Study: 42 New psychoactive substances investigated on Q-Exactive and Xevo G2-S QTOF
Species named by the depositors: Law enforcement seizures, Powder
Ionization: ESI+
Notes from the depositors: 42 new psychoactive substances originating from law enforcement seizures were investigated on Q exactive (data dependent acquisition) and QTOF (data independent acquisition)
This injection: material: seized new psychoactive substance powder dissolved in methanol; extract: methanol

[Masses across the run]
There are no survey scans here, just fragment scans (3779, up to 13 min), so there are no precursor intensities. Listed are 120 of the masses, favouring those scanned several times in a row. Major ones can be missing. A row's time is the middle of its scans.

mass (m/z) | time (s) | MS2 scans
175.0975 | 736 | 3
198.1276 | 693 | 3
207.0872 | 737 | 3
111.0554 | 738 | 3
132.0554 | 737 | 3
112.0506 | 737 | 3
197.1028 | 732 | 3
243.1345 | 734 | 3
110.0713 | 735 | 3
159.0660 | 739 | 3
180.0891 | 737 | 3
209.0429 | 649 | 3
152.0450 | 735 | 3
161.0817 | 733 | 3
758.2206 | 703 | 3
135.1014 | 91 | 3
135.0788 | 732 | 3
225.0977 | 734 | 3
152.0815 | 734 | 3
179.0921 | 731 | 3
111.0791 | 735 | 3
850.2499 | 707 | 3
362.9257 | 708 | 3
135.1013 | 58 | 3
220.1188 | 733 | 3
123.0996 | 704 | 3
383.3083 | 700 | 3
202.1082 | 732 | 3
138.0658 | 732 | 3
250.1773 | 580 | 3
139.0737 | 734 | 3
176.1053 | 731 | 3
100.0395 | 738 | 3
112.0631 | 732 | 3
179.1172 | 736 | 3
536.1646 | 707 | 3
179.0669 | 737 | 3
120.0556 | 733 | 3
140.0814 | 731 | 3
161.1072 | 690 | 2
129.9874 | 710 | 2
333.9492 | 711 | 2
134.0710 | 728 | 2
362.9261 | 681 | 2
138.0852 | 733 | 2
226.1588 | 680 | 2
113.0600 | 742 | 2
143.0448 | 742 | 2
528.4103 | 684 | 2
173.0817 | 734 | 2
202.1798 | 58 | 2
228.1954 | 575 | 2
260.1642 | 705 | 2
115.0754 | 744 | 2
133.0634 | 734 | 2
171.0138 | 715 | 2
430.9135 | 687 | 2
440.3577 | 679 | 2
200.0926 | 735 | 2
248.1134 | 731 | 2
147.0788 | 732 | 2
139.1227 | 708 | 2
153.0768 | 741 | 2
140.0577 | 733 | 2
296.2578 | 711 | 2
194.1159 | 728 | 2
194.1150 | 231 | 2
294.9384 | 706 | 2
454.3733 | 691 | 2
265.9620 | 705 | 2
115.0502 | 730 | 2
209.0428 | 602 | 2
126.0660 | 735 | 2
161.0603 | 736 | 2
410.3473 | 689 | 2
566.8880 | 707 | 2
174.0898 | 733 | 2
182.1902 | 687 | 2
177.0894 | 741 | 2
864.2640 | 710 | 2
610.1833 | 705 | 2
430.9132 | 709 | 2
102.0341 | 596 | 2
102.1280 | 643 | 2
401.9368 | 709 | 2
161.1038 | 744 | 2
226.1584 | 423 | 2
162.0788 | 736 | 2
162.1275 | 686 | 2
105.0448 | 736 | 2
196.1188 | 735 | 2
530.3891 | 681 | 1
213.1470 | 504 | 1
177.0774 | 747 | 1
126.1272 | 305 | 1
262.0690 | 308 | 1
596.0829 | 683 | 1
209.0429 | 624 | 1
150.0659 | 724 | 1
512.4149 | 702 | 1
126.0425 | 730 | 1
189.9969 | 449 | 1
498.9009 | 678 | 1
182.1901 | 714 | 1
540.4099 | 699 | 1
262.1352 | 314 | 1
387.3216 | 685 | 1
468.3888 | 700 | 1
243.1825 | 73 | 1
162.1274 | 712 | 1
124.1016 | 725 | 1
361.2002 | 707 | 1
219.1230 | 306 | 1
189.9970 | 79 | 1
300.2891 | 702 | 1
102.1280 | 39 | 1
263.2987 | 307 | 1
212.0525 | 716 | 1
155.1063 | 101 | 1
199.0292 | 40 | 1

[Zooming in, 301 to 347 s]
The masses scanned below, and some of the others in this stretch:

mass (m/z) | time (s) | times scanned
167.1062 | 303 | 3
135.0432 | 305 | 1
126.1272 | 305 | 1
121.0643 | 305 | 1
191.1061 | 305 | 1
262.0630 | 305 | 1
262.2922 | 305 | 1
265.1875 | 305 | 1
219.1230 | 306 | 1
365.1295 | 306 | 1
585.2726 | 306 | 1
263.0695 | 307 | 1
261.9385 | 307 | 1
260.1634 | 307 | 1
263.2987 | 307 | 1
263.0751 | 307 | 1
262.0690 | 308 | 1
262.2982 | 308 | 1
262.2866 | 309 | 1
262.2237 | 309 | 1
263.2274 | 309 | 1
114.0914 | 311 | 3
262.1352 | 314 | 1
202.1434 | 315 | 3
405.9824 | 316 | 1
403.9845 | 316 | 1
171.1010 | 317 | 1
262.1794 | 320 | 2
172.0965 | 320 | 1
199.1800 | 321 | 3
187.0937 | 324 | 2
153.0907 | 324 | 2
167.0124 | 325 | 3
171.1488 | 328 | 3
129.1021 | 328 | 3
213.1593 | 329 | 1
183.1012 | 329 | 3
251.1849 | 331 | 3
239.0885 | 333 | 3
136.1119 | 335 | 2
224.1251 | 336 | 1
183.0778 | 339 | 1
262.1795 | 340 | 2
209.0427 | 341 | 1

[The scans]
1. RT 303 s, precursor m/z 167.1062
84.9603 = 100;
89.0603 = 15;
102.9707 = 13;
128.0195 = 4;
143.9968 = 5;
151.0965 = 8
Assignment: Tentative composition C10H15O2+. May be an in-source fragment. Some main peaks are unassigned, so the spectrum may be mixed.

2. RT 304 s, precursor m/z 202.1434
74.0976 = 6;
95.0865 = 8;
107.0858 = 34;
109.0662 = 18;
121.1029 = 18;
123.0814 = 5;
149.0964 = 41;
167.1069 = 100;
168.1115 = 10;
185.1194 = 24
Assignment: Composition C10H20NO3+; not identified further. Confidence 1.00. Class: Lactones.
Peak formulas, by exact mass:
95.0865 = C7H11+
107.0858 = C8H11+
109.0662 = C7H9O+
121.1029 = C9H13+
123.0814 = C8H11O+
149.0964 = C10H13O+ loss of 2 H2O + NH3
167.1069 = C10H15O2+ loss of H2O + NH3
185.1194 = C10H17O3+ loss of NH3

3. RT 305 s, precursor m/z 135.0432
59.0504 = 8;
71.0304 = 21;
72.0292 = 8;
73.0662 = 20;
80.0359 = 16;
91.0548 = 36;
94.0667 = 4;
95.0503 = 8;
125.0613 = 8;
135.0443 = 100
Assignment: Neutral losses: CO2 to 91.0548. Low-mass fragments fit 91.0548 C7H7+, 59.0504 C3H7O+.

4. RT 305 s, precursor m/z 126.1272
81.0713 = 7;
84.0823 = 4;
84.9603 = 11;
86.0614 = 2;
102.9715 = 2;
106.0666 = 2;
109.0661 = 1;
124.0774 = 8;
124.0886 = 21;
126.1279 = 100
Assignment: Tentative composition C8H16N+. The call may need more than this one scan.

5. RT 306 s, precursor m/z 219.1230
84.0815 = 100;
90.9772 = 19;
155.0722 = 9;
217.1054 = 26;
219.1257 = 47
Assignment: Low-mass fragments fit 84.0815 C5H10N+. Formula candidates: C11H15N4O+, score 0.08.

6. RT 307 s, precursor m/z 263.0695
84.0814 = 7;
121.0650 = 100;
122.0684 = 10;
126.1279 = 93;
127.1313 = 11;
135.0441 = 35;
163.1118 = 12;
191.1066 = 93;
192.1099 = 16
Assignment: Low-mass fragments fit 84.0814 C5H10N+.

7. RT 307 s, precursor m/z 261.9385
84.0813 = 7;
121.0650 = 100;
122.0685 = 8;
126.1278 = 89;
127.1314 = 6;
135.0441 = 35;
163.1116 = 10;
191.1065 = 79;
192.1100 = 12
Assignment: No confident match or formula.

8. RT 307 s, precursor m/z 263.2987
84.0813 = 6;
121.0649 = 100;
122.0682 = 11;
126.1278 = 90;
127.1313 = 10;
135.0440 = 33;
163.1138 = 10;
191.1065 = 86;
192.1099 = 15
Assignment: Unknown.

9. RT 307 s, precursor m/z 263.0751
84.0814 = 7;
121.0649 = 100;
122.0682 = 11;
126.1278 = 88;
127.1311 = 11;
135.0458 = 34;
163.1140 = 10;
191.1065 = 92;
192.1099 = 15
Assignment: Low-mass fragments fit 84.0814 C5H10N+.

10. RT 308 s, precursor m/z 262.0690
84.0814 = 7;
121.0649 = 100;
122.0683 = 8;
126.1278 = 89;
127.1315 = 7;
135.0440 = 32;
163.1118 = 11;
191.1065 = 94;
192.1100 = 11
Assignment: Low-mass fragments fit 84.0814 C5H10N+.

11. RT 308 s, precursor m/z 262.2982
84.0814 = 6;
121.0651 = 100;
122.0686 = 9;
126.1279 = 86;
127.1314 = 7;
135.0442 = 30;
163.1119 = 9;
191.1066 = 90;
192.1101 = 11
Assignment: Unknown.

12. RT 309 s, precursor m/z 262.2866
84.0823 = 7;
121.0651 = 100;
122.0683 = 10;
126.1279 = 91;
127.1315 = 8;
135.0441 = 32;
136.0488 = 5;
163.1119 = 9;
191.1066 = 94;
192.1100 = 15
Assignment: Unknown.

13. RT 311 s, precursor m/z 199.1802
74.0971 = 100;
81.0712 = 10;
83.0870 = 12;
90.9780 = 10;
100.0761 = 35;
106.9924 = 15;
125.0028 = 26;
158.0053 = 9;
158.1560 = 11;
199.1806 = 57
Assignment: C11H23N2O+; most likely C11H22N2O as [M+H]+. No structure assigned. Confidence 0.90.
Possible structures for C11H22N2O [M+H]+ (probability):
3-cyclohexyl-1,1-diethylurea, CCN(CC)C(=O)NC1CCCCC1: 36%
none of these: 64%
Peak formulas, by exact mass:
74.0971 = C4H12N+
81.0712 = C6H9+
83.0870 = C6H11+
100.0761 = C5H10NO+ loss of C6H13N
158.1560 = C9H20NO+ loss of C2H3N
199.1806 = precursor

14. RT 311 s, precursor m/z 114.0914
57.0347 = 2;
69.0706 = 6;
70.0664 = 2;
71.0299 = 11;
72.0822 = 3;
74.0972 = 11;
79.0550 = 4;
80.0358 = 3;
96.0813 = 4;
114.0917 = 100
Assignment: C6H12NO+; most likely C6H11NO as [M+H]+. No structure assigned. Confidence 0.98.
Possible structures for C6H11NO [M+H]+ (probability):
Caprolactam, OC1=NCCCCC1: 39%
azepan-4-one, O=C1CCCNCC1: 3%
2-Acetylpyrrolidine, CC(=O)C1CCCN1: 3%
none of these: 55%
Peak formulas, by exact mass:
57.0347 = C3H5O+ loss of C3H7N
69.0706 = C5H9+ loss of CH3NO
70.0664 = C4H8N+ loss of C2H4O
72.0822 = C4H10N+ loss of C2H2O
79.0550 = C6H7+ loss of H2O + NH3
96.0813 = C6H10N+ loss of H2O
114.0917 = precursor

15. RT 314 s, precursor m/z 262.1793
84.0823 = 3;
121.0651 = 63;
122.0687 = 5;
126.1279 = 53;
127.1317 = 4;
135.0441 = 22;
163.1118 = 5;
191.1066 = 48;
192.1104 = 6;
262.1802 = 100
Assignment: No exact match. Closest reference: Pyrovalerone, CCCC(C(=O)c1ccc(C)cc1)N1CCCC1 ([M+H]+ 246.1852), shifted by +15.9949 (+O). (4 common, 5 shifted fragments) So [M+H]+ of C16H23NO2. Most simply an extra oxygen (hydroxylated or oxidized form), position undetermined.
Peak formulas, by exact mass:
84.0823 = C5H10N+
121.0651 = C8H9O+
126.1279 = C8H16N+
135.0441 = C8H7O2+
191.1066 = C12H15O2+ loss of C4H9N
262.1802 = precursor

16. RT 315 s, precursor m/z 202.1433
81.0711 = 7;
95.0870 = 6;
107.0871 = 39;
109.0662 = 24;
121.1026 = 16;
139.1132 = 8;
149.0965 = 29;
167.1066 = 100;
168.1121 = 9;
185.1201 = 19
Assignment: C10H20NO3+; most likely C10H16O3 as [M+NH4]+. No structure assigned. Confidence 0.98. Class: Lactones.
Possible structures for C10H16O3 [M+NH4]+ (probability):
CC(=O)CCCCC1CCC(=O)O1 (in silico): 17%
CC(=O)CCC1CC(=O)OC1(C)C: 3%
6,6-dimethyl-5-(2-oxopropyl)oxan-2-one, CC(=O)CC1CCC(=O)OC1(C)C: 3%
none of these: 77%
Peak formulas, by exact mass:
81.0711 = C6H9+
95.0870 = C7H11+
107.0871 = C8H11+
109.0662 = C7H9O+
121.1026 = C9H13+
139.1132 = C9H15O+ loss of CH5NO2
149.0965 = C10H13O+ loss of 2 H2O + NH3
167.1066 = C10H15O2+ loss of H2O + NH3

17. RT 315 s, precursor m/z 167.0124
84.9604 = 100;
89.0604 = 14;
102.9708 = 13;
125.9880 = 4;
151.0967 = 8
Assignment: Likely inorganic or metal-containing ion. Confidence 0.80.

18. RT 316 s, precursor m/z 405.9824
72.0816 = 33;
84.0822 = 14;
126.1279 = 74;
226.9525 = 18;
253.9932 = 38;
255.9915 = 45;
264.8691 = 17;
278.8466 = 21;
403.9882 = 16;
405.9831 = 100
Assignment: Low-mass fragments fit 126.1279 C8H16N+, 84.0822 C5H10N+, 72.0816 C4H10N+.

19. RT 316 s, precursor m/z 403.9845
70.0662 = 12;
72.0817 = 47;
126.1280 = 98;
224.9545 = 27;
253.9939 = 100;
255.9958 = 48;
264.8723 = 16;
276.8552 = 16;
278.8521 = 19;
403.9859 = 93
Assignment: Low-mass fragments fit 126.1280 C8H16N+, 72.0817 C4H10N+, 70.0662 C4H8N+.

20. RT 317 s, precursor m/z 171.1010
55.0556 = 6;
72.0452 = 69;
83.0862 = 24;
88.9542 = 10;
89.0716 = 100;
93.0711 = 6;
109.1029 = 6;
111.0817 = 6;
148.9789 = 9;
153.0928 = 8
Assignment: Composition C9H15O3+; not identified further. Another ion of the same compound would help confirm this.

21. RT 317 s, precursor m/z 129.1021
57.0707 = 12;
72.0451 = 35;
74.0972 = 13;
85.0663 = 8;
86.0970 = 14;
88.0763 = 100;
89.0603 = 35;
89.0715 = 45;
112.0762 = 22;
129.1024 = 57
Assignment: Composition C6H13N2O+; not identified further. Confidence 1.00.
Peak formulas, by exact mass:
57.0707 = C4H9+ loss of C2H4N2O
72.0451 = C3H6NO+ loss of C3H7N
74.0972 = C4H12N+ loss of C2HNO
85.0663 = C5H9O+ loss of CH4N2
86.0970 = C5H12N+ loss of HNCO
88.0763 = C4H10NO+ loss of C2H3N
89.0715 = C3H9N2O+ loss of C3H4
112.0762 = C6H10NO+ loss of NH3
129.1024 = precursor

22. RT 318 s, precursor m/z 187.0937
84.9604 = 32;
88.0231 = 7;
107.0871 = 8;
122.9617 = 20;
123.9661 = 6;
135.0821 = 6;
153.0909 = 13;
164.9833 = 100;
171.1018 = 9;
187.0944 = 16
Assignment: Not annotated.

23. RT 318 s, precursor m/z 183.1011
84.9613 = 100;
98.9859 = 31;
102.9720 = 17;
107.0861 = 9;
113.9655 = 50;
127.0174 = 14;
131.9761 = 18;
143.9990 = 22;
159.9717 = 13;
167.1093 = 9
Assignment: Tentative composition C10H15O3+. The call may need more than this one scan. Some main peaks are unassigned, so the spectrum may be mixed.

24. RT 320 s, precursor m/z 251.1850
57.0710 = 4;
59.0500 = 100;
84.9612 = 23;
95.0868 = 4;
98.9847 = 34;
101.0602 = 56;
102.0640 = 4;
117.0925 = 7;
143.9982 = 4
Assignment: C12H27O5+; most likely C12H26O5 as [M+H]+. No structure assigned. Confidence 0.98. Class: Organooxygen compounds.
Possible structures for C12H26O5 [M+H]+ (probability):
Tetrapropylene glycol, CC(O)COC(C)COC(C)COC(C)CO: 22%
CC(O)COC(C)COCC(C)OCC(C)O: 4%
none of these: 74%
Peak formulas, by exact mass:
57.0710 = C4H9+
59.0500 = C3H7O+
95.0868 = C7H11+
101.0602 = C5H9O2+
117.0925 = C6H13O2+

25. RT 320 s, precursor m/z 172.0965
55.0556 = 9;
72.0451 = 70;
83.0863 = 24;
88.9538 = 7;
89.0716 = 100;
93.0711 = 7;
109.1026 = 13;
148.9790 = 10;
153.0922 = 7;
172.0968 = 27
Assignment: Tentative composition C8H14NO3+.

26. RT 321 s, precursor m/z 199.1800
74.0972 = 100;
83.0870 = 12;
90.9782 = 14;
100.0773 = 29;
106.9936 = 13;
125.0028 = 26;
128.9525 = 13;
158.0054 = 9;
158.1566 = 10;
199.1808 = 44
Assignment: C11H23N2O+; most likely C11H22N2O as [M+H]+. No structure assigned. Confidence 0.92.
Possible structures for C11H22N2O [M+H]+ (probability):
3-cyclohexyl-1,1-diethylurea, CCN(CC)C(=O)NC1CCCCC1: 36%
none of these: 64%
Peak formulas, by exact mass:
74.0972 = C4H12N+
83.0870 = C6H11+
100.0773 = C5H10NO+ loss of C6H13N
199.1808 = precursor

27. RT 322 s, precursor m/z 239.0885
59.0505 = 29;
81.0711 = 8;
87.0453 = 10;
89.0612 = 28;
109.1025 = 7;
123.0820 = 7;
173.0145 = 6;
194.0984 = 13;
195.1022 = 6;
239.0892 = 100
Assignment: [M+Na]+ of C10H16O5; best candidate, uncertain: Lactone G (AA-DEG), O=C1CCCCC(=O)OCCOCCO1. Another ion of the same compound would help confirm this. Confidence 0.56.
Peak formulas, by exact mass:
59.0505 = C3H7O+
81.0711 = C6H9+
87.0453 = C4H7O2+
89.0612 = C4H9O2+
109.1025 = C8H13+
123.0820 = C8H11O+
239.0892 = precursor

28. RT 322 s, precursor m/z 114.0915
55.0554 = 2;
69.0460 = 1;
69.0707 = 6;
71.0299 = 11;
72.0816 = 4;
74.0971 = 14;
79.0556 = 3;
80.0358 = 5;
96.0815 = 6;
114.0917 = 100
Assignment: C6H12NO+; most likely C6H11NO as [M+H]+. No structure assigned. Confidence 0.98.
Possible structures for C6H11NO [M+H]+ (probability):
Caprolactam, OC1=NCCCCC1: 39%
azepan-4-one, O=C1CCCNCC1: 3%
2-Acetylpyrrolidine, CC(=O)C1CCCN1: 3%
none of these: 55%
Peak formulas, by exact mass:
55.0554 = C4H7+ loss of C2H5NO
69.0707 = C5H9+ loss of CH3NO
72.0816 = C4H10N+ loss of C2H2O
79.0556 = C6H7+ loss of H2O + NH3
96.0815 = C6H10N+ loss of H2O
114.0917 = precursor

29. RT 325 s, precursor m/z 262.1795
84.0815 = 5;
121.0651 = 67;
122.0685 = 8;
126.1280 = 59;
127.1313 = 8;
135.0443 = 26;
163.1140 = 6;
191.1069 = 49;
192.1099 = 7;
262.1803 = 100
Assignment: Level 3: related to the [M+H]+ ion of Pyrovalerone, CCCC(C(=O)c1ccc(C)cc1)N1CCCC1, with +O (+15.9949 Da). (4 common, 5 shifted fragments) That gives C16H23NO2 ([M+H]+). Reads as an extra oxygen (hydroxylated or oxidized form). The link is tentative.
Peak formulas, by exact mass:
84.0815 = C5H10N+
121.0651 = C8H9O+
126.1280 = C8H16N+
135.0443 = C8H7O2+
191.1069 = C12H15O2+ loss of C4H9N
262.1803 = precursor

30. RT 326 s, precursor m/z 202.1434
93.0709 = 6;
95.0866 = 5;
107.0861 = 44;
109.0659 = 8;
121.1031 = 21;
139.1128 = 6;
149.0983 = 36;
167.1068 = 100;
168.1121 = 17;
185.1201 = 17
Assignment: C10H20NO3+; most likely C10H16O3 as [M+NH4]+. No structure assigned. Confidence 0.98.
Possible structures for C10H16O3 [M+NH4]+ (probability):
CC(=O)CCCCC1CCC(=O)O1 (in silico): 17%
CC(=O)CCC1CC(=O)OC1(C)C: 3%
6,6-dimethyl-5-(2-oxopropyl)oxan-2-one, CC(=O)CC1CCC(=O)OC1(C)C: 3%
none of these: 77%
Peak formulas, by exact mass:
93.0709 = C7H9+
95.0866 = C7H11+
107.0861 = C8H11+
109.0659 = C7H9O+
121.1031 = C9H13+
139.1128 = C9H15O+ loss of CH5NO2
167.1068 = C10H15O2+ loss of H2O + NH3

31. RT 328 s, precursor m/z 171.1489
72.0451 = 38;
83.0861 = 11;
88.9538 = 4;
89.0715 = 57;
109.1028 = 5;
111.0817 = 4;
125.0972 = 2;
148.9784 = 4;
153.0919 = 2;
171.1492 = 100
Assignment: C9H19N2O+; most likely C9H18N2O as [M+H]+. No structure assigned. Confidence 0.91.
Possible structures for C9H18N2O [M+H]+ (probability):
3-Cyclohexyl-1,1-dimethylurea, CN(C)C(=O)NC1CCCCC1: 49%
none of these: 51%
Peak formulas, by exact mass:
72.0451 = C3H6NO+ loss of C6H13N
83.0861 = C6H11+ loss of C3H8N2O
89.0715 = C3H9N2O+ loss of C6H10
109.1028 = C8H13+ loss of CH6N2O
111.0817 = C7H11O+ loss of C2H8N2
125.0972 = C8H13O+ loss of CH6N2
171.1492 = precursor

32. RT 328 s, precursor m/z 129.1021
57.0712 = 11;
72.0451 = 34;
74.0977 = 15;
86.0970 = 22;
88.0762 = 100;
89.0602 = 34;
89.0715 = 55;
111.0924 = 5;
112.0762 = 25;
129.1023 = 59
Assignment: Composition C6H13N2O+; not identified further. Confidence 1.00.
Peak formulas, by exact mass:
57.0712 = C4H9+ loss of C2H4N2O
72.0451 = C3H6NO+ loss of C3H7N
74.0977 = C4H12N+ loss of C2HNO
86.0970 = C5H12N+ loss of HNCO
88.0762 = C4H10NO+ loss of C2H3N
89.0715 = C3H9N2O+ loss of C3H4
111.0924 = C6H11N2+ loss of H2O
112.0762 = C6H10NO+ loss of NH3
129.1023 = precursor

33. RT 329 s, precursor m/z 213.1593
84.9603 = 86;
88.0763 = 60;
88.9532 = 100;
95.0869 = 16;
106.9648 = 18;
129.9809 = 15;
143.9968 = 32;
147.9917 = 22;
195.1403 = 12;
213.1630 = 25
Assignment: Tentative composition C11H21N2O2+. The call may need more than this one scan. Some main peaks are unassigned, so the spectrum may be mixed.

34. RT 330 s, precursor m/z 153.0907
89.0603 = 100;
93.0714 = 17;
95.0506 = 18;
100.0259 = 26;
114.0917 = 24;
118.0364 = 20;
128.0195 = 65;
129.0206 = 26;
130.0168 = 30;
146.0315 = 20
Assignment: C9H13O2+; most likely C9H12O2 as [M+H]+. No structure assigned. Some main peaks are unassigned, so the spectrum may be mixed.

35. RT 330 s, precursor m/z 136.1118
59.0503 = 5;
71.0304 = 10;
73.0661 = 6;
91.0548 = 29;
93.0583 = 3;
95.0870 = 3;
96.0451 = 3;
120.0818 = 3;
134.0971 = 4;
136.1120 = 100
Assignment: Composition C9H14N+; not identified further. Confidence 1.00.
Peak formulas, by exact mass:
91.0548 = C7H7+ loss of C2H7N
95.0870 = C7H11+ loss of C2H3N
120.0818 = C8H10N+ loss of CH4
136.1120 = precursor

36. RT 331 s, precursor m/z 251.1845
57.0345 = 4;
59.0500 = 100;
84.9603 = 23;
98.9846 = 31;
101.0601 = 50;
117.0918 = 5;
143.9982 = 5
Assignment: C12H27O5+; most likely C12H26O5 as [M+H]+. No structure assigned. Confidence 0.98.
Possible structures for C12H26O5 [M+H]+ (probability):
Tetrapropylene glycol, CC(O)COC(C)COC(C)COC(C)CO: 22%
CC(O)COC(C)COCC(C)OCC(C)O: 4%
none of these: 74%
Peak formulas, by exact mass:
57.0345 = C3H5O+
59.0500 = C3H7O+
101.0601 = C5H9O2+
117.0918 = C6H13O2+

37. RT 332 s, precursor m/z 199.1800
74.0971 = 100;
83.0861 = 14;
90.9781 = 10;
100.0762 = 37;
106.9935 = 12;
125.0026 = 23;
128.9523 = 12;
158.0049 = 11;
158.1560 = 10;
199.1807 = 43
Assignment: C11H23N2O+; most likely C11H22N2O as [M+H]+. No structure assigned. Confidence 0.93. Class: Organic carbonic acids and derivatives.
Possible structures for C11H22N2O [M+H]+ (probability):
3-cyclohexyl-1,1-diethylurea, CCN(CC)C(=O)NC1CCCCC1: 45%
none of these: 55%
Peak formulas, by exact mass:
74.0971 = C4H12N+
83.0861 = C6H11+
100.0762 = C5H10NO+ loss of C6H13N
158.1560 = C9H20NO+ loss of C2H3N
199.1807 = precursor

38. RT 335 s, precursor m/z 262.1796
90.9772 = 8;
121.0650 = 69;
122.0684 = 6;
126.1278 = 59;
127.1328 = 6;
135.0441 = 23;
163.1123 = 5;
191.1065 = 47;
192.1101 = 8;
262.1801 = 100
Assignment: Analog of Pyrovalerone (CCCC(C(=O)c1ccc(C)cc1)N1CCCC1); mass difference +15.9949, +O. 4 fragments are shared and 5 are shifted. Formula C16H23NO2, [M+H]+. Likely change: an extra oxygen (hydroxylated or oxidized form). The link is tentative.
Peak formulas, by exact mass:
121.0650 = C8H9O+
126.1278 = C8H16N+
135.0441 = C8H7O2+
191.1065 = C12H15O2+ loss of C4H9N
262.1801 = precursor

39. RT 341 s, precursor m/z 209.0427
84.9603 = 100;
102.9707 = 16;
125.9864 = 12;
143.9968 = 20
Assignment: Likely inorganic or metal-containing ion. Confidence 0.80.

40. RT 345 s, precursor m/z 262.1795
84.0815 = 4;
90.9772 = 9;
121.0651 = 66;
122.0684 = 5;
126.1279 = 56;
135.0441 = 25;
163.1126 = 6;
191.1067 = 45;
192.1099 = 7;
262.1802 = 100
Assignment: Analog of Pyrovalerone (CCCC(C(=O)c1ccc(C)cc1)N1CCCC1); mass difference +15.9949, +O. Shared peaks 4, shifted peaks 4. So [M+H]+ of C16H23NO2. Probably an extra oxygen (hydroxylated or oxidized form); the site is not known. The link is tentative.
Peak formulas, by exact mass:
84.0815 = C5H10N+
121.0651 = C8H9O+
126.1279 = C8H16N+
135.0441 = C8H7O2+
191.1067 = C12H15O2+ loss of C4H9N
262.1802 = precursor

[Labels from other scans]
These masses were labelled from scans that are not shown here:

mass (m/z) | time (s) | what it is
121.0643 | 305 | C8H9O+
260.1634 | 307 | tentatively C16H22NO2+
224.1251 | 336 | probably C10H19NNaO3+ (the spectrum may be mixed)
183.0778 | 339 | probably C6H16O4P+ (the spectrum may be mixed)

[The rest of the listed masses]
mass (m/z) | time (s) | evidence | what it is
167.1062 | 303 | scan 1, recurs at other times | tentatively C10H15O2+ (the spectrum may be mixed) (perhaps background, or a peak's tail)
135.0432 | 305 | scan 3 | unlabelled
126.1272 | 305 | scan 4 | tentatively C8H16N+
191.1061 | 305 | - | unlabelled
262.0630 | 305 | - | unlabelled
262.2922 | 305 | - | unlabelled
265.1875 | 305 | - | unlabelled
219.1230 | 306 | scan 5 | unlabelled
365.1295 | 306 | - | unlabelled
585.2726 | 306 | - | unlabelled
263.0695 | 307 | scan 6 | unlabelled
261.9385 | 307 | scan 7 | unlabelled
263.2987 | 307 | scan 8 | unlabelled
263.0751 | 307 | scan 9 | unlabelled
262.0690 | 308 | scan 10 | unlabelled
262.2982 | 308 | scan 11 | unlabelled
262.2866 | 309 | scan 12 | unlabelled
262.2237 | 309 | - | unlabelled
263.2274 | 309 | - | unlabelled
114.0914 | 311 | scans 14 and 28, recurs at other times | probably C6H11NO [M+H]+ (perhaps background, or a peak's tail)
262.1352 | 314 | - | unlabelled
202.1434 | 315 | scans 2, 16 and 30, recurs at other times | probably C10H16O3 [M+NH4]+ (perhaps background, or a peak's tail)
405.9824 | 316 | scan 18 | unlabelled
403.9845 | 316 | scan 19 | unlabelled
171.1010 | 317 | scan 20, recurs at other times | probably C9H15O3+ (perhaps background, or a peak's tail)
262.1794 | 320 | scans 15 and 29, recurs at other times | probably C16H23NO2 [M+H]+ (perhaps background, or a peak's tail)
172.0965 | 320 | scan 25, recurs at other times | tentatively C8H14NO3+ (perhaps background, or a peak's tail)
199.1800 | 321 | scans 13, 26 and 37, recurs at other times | probably C11H22N2O [M+H]+ (perhaps background, or a peak's tail)
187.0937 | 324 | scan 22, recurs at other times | unlabelled (perhaps background, or a peak's tail)
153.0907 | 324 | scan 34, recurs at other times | probably C9H12O2 [M+H]+ (the spectrum may be mixed) (perhaps background, or a peak's tail)
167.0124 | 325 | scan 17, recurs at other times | probably an inorganic or metal-containing ion (perhaps background, or a peak's tail)
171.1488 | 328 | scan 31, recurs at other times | probably C9H18N2O [M+H]+ (perhaps background, or a peak's tail)
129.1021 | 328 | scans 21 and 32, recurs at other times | C6H13N2O+ (perhaps background, or a peak's tail)
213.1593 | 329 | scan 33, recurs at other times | tentatively C11H21N2O2+ (the spectrum may be mixed) (perhaps background, or a peak's tail)
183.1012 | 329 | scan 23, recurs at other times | tentatively C10H15O3+ (the spectrum may be mixed) (perhaps background, or a peak's tail)
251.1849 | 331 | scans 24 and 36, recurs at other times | probably C12H26O5 [M+H]+ (perhaps background, or a peak's tail)
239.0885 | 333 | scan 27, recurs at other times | tentatively Lactone G (AA-DEG), C10H16O5 [M+Na]+, usually a lab contaminant (perhaps background, or a peak's tail)
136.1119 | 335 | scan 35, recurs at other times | C9H14N+ (perhaps background, or a peak's tail)
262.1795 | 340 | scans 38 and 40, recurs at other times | probably C16H23NO2 [M+H]+ (perhaps background, or a peak's tail)
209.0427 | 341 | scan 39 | probably an inorganic or metal-containing ion